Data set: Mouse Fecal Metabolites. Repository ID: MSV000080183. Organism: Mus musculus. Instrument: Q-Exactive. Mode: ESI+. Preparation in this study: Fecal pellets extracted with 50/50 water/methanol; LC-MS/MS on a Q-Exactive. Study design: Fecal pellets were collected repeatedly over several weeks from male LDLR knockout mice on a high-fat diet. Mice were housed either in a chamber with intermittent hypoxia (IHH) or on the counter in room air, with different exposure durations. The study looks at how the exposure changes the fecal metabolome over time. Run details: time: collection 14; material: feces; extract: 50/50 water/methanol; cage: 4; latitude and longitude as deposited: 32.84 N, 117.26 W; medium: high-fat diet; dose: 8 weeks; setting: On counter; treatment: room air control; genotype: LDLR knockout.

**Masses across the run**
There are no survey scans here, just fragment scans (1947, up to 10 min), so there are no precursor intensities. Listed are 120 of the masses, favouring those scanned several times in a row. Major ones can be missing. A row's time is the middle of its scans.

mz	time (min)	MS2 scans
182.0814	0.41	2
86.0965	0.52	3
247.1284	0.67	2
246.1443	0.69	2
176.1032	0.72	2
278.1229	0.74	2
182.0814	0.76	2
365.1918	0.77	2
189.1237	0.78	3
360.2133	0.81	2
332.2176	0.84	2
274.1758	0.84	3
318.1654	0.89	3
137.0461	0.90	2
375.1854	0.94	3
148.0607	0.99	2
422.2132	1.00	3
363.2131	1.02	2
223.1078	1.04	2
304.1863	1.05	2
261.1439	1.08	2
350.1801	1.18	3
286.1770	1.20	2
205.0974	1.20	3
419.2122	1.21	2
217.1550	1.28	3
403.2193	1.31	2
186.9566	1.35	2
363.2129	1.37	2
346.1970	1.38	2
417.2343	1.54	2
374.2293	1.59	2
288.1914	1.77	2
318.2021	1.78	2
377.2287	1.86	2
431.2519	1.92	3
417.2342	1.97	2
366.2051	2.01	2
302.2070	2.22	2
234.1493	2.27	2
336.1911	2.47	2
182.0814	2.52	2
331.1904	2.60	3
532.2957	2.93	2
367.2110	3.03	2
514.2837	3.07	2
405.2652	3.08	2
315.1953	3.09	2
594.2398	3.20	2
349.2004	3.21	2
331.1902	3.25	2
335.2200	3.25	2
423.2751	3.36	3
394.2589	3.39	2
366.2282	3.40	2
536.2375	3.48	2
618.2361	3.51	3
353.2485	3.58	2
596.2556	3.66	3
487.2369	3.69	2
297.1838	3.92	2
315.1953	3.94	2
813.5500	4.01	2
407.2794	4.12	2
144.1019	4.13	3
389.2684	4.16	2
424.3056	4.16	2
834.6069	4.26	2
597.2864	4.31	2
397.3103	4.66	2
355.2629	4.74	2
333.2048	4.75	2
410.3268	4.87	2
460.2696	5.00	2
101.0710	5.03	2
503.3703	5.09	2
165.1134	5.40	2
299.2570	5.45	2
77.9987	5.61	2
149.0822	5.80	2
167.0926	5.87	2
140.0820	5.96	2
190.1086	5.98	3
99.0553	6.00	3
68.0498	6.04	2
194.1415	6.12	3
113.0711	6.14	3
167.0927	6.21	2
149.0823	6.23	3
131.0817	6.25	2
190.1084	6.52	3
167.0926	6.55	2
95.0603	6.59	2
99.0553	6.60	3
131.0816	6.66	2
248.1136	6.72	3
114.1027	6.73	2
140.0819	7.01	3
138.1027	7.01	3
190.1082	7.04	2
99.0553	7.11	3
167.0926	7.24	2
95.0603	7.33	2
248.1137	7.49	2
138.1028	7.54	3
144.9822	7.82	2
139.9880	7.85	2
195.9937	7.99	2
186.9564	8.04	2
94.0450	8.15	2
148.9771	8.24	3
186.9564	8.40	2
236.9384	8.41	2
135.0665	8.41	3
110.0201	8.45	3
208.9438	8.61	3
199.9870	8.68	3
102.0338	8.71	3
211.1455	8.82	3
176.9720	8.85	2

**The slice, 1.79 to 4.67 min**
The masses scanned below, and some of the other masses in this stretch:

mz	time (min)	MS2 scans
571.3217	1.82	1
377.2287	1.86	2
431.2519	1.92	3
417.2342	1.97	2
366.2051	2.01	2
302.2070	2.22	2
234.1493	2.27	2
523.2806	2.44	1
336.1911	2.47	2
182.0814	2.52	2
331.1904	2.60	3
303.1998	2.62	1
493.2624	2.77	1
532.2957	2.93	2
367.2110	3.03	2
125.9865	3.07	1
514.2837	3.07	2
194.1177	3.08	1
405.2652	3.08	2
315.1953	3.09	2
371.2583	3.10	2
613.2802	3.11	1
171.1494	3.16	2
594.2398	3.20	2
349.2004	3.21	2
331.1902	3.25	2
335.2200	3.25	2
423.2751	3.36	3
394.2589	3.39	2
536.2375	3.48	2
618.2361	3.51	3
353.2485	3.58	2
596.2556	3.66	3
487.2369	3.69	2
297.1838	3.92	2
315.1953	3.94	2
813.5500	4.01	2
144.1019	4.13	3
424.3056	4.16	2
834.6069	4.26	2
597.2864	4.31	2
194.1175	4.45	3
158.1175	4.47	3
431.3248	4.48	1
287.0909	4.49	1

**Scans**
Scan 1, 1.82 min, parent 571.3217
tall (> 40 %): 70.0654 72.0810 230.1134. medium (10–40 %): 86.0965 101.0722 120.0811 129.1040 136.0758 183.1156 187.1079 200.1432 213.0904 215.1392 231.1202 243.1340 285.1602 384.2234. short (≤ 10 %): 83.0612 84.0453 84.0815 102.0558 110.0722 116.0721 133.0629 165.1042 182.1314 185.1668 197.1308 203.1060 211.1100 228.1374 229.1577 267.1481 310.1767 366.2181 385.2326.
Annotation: Fragments with one fitting formula: 120.0811 C8H10N+, 86.0965 C5H12N+, 84.0453 C4H6NO+, 72.0810 C4H10N+, 70.0654 C4H8N+. Commonly read as 120.0811 (phenylalanine immonium), 86.0965 (leucine or isoleucine immonium), 70.0654 (proline immonium), though other structures fit.

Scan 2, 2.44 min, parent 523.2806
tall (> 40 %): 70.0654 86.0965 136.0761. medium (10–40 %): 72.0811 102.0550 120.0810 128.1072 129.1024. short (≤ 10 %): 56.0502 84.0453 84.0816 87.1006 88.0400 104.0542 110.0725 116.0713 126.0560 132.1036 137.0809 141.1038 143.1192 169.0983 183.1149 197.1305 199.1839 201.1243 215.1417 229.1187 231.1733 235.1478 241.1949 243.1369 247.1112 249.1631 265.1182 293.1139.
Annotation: Ranked ion formulas (unconfirmed): C30H39N2O6+ 0.15. Fragments with one fitting formula: 136.0761 C8H10NO+, 129.1024 C6H13N2O+, 128.1072 C7H14NO+, 120.0810 C8H10N+, 102.0550 C4H8NO2+, 86.0965 C5H12N+, 84.0816 C5H10N+, 84.0453 C4H6NO+, 72.0811 C4H10N+, 70.0654 C4H8N+. Commonly read as 136.0761 (tyrosine immonium), 120.0810 (phenylalanine immonium), 86.0965 (leucine or isoleucine immonium), though other structures fit.

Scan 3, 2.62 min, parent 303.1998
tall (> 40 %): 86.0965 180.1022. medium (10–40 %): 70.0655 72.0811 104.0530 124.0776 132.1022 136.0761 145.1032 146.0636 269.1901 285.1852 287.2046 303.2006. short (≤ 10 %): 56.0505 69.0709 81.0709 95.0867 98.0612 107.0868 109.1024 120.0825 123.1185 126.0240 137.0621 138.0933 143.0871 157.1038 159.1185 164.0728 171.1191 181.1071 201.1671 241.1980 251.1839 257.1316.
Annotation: Fragments with one fitting formula: 132.1022 C6H14NO2+, 86.0965 C5H12N+, 81.0709 C6H9+, 72.0811 C4H10N+, 70.0655 C4H8N+. Commonly read as 86.0965 (leucine or isoleucine immonium), 70.0655 (proline immonium), though other structures fit.

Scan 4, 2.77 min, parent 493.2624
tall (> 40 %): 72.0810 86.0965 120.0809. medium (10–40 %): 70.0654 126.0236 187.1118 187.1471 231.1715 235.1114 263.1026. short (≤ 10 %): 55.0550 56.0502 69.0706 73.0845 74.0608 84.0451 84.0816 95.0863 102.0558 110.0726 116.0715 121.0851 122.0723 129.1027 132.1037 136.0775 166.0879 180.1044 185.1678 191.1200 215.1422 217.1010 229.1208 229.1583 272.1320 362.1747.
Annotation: Fragments with one fitting formula: 129.1027 C6H13N2O+, 120.0809 C8H10N+, 86.0965 C5H12N+, 72.0810 C4H10N+, 70.0654 C4H8N+. Commonly read as 120.0809 (phenylalanine immonium), 86.0965 (leucine or isoleucine immonium), 70.0654 (proline immonium), though other structures fit.

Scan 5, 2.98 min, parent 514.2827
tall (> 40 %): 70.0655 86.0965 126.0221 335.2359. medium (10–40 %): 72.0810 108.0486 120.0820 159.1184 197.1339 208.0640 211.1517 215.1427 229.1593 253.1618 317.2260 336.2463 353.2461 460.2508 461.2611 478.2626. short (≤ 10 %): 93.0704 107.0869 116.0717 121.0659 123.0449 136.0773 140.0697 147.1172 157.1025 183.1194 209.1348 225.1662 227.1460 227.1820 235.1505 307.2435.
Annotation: Tentatively 7-oxo-taurodeoxycholate, CC(CCC(=O)NCCS(=O)(=O)O)C1CCC2C3C(=O)CC4CC(O)CCC4(C)C3CC(O)C12C (C26H43NO7S, [M+H]+). Estimated probability 0.65. Likely class: Steroids and steroid derivatives. A better scan would help confirm this.
Possible structures for C26H43NO7S [M+H]+ (probability):
- 7-oxo-taurodeoxycholate, CC(CCC(=O)NCCS(=O)(=O)O)C1CCC2C3C(=O)CC4CC(O)CCC4(C)C3CC(O)C12C 0.65
- none of these 0.35
Assigned peaks:
- 478.2626 = C26H40NO5S+
- 461.2611 = C26H39NO4S+•
- 460.2508 = C26H38NO4S+
- 353.2461 = C24H33O2+
- 335.2359 = C24H31O+
- 317.2260 = C24H29+
- 307.2435 = C23H31+
- 253.1618 = C15H25OS+
- 235.1505 = C15H23S+
- 229.1593 = C16H21O+
- 227.1820 = C14H27S+
- 227.1460 = C13H23OS+
- 225.1662 = C14H25S+
- 215.1427 = C15H19O+
- 211.1517 = C13H23S+
- 209.1348 = C13H21S+
- 208.0640 = C7H14NO4S+
- 183.1194 = C11H19S+
- 147.1172 = C11H15+
- 140.0697 = C7H10NO2+
- 126.0221 = C2H8NO3S+
- 123.0449 = C7H7O2+
- 108.0486 = C3H10NOS+
- 93.0704 = C7H9+
- 86.0965 = C5H12N+
- 72.0810 = C4H10N+
- 70.0655 = C4H8N+

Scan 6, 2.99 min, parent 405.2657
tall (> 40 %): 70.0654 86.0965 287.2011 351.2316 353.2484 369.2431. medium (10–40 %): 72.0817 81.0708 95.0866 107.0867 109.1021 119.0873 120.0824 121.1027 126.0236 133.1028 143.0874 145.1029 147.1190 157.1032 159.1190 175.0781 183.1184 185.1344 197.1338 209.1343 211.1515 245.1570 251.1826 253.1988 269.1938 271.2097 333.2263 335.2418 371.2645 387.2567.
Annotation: Losses from the precursor: H2O to 387.2567. Fragments with one fitting formula: 109.1021 C8H13+, 86.0965 C5H12N+, 81.0708 C6H9+, 72.0817 C4H10N+, 70.0654 C4H8N+. Commonly read as 86.0965 (leucine or isoleucine immonium), 70.0654 (proline immonium), though other structures fit.

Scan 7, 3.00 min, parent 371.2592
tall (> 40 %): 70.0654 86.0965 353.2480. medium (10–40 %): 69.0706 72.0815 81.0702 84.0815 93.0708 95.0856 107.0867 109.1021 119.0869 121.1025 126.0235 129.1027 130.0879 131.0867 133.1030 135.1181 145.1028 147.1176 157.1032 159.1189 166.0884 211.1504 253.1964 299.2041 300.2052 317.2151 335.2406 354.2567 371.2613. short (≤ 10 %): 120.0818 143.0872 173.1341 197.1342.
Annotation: Losses from the precursor: H2O to 353.2480. Fragments with one fitting formula: 147.1176 C11H15+, 129.1027 C6H13N2O+, 109.1021 C8H13+, 95.0856 C7H11+, 93.0708 C7H9+, 86.0965 C5H12N+, 84.0815 C5H10N+, 81.0702 C6H9+, 72.0815 C4H10N+, 70.0654 C4H8N+, 69.0706 C5H9+. Commonly read as 86.0965 (leucine or isoleucine immonium), 84.0815 (lysine or pipecolate immonium), 70.0654 (proline immonium), though other structures fit.

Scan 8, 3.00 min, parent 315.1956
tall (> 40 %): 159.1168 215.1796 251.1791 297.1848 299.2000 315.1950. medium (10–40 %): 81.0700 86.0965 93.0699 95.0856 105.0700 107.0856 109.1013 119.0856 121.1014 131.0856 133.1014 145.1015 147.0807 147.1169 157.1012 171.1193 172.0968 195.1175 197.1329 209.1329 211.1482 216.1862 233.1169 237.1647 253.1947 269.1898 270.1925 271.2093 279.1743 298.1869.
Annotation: Losses from the precursor: H2O to 297.1848, 2 H2O to 279.1743, CH2O2 to 269.1898, CH2O2 + H2O to 251.1791. Fragments with one fitting formula: 159.1168 C12H15+, 157.1012 C12H13+, 147.1169 C11H15+, 145.1015 C11H13+, 133.1014 C10H13+, 131.0856 C10H11+, 121.1014 C9H13+, 119.0856 C9H11+, 109.1013 C8H13+, 107.0856 C8H11+, 105.0700 C8H9+, 95.0856 C7H11+, 93.0699 C7H9+, 86.0965 C5H12N+, 81.0700 C6H9+.

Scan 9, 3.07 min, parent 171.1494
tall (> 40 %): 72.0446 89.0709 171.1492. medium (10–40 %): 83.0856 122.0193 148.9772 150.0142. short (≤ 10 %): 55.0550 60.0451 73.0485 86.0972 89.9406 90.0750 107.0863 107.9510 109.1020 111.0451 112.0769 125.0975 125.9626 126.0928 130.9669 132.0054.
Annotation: Tentatively 3-Cyclohexyl-1,1-dimethylurea, CN(C)C(=O)NC1CCCCC1 (C9H18N2O, [M+H]+). Estimated probability 0.62.
Possible structures for C9H18N2O [M+H]+ (probability):
- 3-Cyclohexyl-1,1-dimethylurea, CN(C)C(=O)NC1CCCCC1 0.62
- none of these 0.38
Assigned peaks:
- 171.1492 = C9H19N2O+ (precursor)
- 89.0709 = C3H9N2O+
- 83.0856 = C6H11+
- 72.0446 = C3H6NO+
- 55.0550 = C4H7+

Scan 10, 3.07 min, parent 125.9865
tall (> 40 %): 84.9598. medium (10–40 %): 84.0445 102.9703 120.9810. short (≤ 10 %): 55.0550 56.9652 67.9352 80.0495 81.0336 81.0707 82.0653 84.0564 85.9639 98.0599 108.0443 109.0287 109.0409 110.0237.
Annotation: Likely calcium adduct ion: CaC3H4NO2+. Estimated probability 0.65.

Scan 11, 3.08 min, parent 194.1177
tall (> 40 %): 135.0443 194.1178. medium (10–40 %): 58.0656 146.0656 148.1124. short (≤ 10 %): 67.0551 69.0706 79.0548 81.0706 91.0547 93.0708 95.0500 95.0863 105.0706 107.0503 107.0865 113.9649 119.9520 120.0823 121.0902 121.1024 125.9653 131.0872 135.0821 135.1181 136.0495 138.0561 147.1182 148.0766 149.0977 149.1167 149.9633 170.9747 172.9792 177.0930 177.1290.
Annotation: Likely formula C11H15NO2 ([M+H]+, ion C11H16NO2+). Estimated probability 0.83.
Assigned peaks:
- 194.1178 = C11H16NO2+ (precursor)
- 148.1124 = C10H14N+
- 135.0443 = C8H7O2+
- 107.0865 = C8H11+
- 93.0708 = C7H9+
- 81.0706 = C6H9+
- 67.0551 = C5H7+
- 58.0656 = C3H8N+

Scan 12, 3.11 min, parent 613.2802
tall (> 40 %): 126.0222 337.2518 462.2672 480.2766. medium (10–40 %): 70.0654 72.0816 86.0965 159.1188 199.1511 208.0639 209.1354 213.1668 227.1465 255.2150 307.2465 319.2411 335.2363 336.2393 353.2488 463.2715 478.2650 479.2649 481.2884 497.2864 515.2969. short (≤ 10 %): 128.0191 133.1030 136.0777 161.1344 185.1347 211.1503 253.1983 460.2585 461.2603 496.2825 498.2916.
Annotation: Best ion formula, uncertain: C26H49N2O10S2+. Estimated probability 0.56.
Possible structures for C26H45NO10S2 [M+NH4]+ (probability):
- 3-Sulfocholyltaurine, CC(CCC(=O)NCCS(=O)(=O)O)C1CCC2C3C(O)CC4CC(OS(=O)(=O)O)CCC4(C)C3CC(O)C12C 0.12
- none of these 0.88
Assigned peaks:
- 498.2916 = C23H48NO6S2+
- 479.2649 = C23H43O8S+
- 462.2672 = C22H40NO9+
- 460.2585 = C19H42NO9S+
- 255.2150 = C16H31S+
- 253.1983 = C16H29S+
- 227.1465 = C13H23OS+
- 213.1668 = C13H25S+
- 211.1503 = C13H23S+
- 209.1354 = C13H21S+
- 208.0639 = C7H14NO4S+
- 199.1511 = C12H23S+
- 128.0191 = CH6NO6+
- 126.0222 = C2H8NO3S+
- 86.0965 = C5H12N+
- 72.0816 = C4H10N+
- 70.0654 = C4H8N+

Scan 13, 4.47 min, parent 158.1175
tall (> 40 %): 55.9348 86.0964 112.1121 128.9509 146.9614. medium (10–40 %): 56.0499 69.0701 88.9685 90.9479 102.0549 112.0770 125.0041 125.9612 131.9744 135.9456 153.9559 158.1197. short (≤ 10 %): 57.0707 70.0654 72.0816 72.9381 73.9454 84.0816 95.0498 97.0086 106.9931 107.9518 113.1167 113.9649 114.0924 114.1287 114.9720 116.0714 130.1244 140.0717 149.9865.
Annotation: Likely formula C8H15NO2 ([M+H]+, ion C8H16NO2+). Much of the strong signal is not assigned to this ion.

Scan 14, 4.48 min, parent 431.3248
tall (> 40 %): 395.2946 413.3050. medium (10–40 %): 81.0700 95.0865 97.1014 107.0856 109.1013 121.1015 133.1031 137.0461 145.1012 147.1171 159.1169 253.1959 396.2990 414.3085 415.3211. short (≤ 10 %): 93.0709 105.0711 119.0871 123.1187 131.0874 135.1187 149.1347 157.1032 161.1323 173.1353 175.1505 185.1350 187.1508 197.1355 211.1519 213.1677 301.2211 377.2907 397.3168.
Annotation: Fragments with one fitting formula: 161.1323 C12H17+, 159.1169 C12H15+, 147.1171 C11H15+, 145.1012 C11H13+, 121.1015 C9H13+, 109.1013 C8H13+, 107.0856 C8H11+, 97.1014 C7H13+, 81.0700 C6H9+.

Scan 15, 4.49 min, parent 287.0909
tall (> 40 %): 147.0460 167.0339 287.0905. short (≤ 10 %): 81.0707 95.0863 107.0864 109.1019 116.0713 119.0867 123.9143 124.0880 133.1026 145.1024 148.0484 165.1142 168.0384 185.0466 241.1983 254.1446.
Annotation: Likely formula C16H14O5 ([M+H]+, ion C16H15O5+). A better scan would help confirm this. Estimated probability 0.91.
Possible structures for C16H14O5 [M+H]+ (probability):
- Sakuranetin, COc1cc(O)c2c(c1)OC(c1ccc(O)cc1)CC2=O 0.25
- Poriol, Cc1c(O)cc2c(c1O)C(=O)CC(c1ccc(O)cc1)O2 0.03
- none of these 0.72
Assigned peaks:
- 287.0905 = C16H15O5+ (precursor)
- 167.0339 = C8H7O4+
- 107.0864 = C8H11+
- 81.0707 = C6H9+

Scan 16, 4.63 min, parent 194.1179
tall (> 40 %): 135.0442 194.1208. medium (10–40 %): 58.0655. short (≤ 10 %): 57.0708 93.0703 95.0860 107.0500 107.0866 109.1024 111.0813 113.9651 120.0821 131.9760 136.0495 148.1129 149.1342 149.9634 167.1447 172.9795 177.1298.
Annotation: Ranked ion formulas (unconfirmed): C11H16NO2+ 0.82. Top candidate: [M+H]+ of C11H15NO2. Under C11H16NO2+: assigned product ions: 135.0442 C8H7O2+, 107.0500 C7H7O+, 95.0860 C7H11+, 58.0655 C3H8N+, 57.0708 C4H9+. Losses from the precursor: C3H9N to 135.0442.

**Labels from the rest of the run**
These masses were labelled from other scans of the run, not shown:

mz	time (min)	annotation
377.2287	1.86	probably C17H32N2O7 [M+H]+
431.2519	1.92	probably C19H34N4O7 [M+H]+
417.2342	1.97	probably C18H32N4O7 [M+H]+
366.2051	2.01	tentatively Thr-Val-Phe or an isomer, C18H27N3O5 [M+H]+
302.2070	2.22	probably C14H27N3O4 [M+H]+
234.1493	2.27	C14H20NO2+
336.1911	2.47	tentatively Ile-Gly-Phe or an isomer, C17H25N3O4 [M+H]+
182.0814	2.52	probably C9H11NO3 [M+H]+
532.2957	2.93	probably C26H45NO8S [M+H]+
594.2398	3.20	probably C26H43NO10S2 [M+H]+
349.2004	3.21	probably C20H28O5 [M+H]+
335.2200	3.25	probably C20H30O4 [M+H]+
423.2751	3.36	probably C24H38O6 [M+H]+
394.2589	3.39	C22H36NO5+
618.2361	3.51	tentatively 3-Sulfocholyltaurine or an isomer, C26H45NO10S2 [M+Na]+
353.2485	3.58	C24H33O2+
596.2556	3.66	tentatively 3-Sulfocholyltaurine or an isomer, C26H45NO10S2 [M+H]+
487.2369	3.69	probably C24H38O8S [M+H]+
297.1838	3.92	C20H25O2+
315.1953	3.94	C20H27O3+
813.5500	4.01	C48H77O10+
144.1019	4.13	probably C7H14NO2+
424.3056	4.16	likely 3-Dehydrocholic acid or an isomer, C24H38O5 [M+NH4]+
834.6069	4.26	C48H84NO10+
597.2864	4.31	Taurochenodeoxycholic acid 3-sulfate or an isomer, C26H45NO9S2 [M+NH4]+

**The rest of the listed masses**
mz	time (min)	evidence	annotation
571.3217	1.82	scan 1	unknown
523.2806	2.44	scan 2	unknown
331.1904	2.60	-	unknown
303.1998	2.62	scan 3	unknown
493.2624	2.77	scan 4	unknown
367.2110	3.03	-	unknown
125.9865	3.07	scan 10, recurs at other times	probably a calcium adduct ion (perhaps background, or a peak's tail)
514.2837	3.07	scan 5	tentatively 7-oxo-taurodeoxycholate, C26H43NO7S [M+H]+
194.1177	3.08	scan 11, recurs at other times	probably C11H15NO2 [M+H]+ (perhaps background, or a peak's tail)
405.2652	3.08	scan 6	unknown
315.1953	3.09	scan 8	unknown
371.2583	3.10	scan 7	unknown
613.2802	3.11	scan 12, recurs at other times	tentatively C26H49N2O10S2+ (perhaps background, or a peak's tail)
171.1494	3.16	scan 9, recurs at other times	tentatively 3-Cyclohexyl-1,1-dimethylurea, C9H18N2O [M+H]+ (perhaps background, or a peak's tail)
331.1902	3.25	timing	probably [M+H-H2O]+ of the molecule that gives 349.2004 (C20H28O5)
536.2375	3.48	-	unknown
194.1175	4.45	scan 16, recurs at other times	unknown (perhaps background, or a peak's tail)
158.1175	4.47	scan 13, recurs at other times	probably C8H15NO2 [M+H]+ (the spectrum may be mixed) (perhaps background, or a peak's tail)
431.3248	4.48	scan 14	unknown
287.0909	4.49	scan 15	probably C16H14O5 [M+H]+

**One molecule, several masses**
- At 3.21 min, 2 masses probably come from one molecule, C20H28O5: 349.2004 [M+H]+ and 331.1902 [M+H-H2O]+.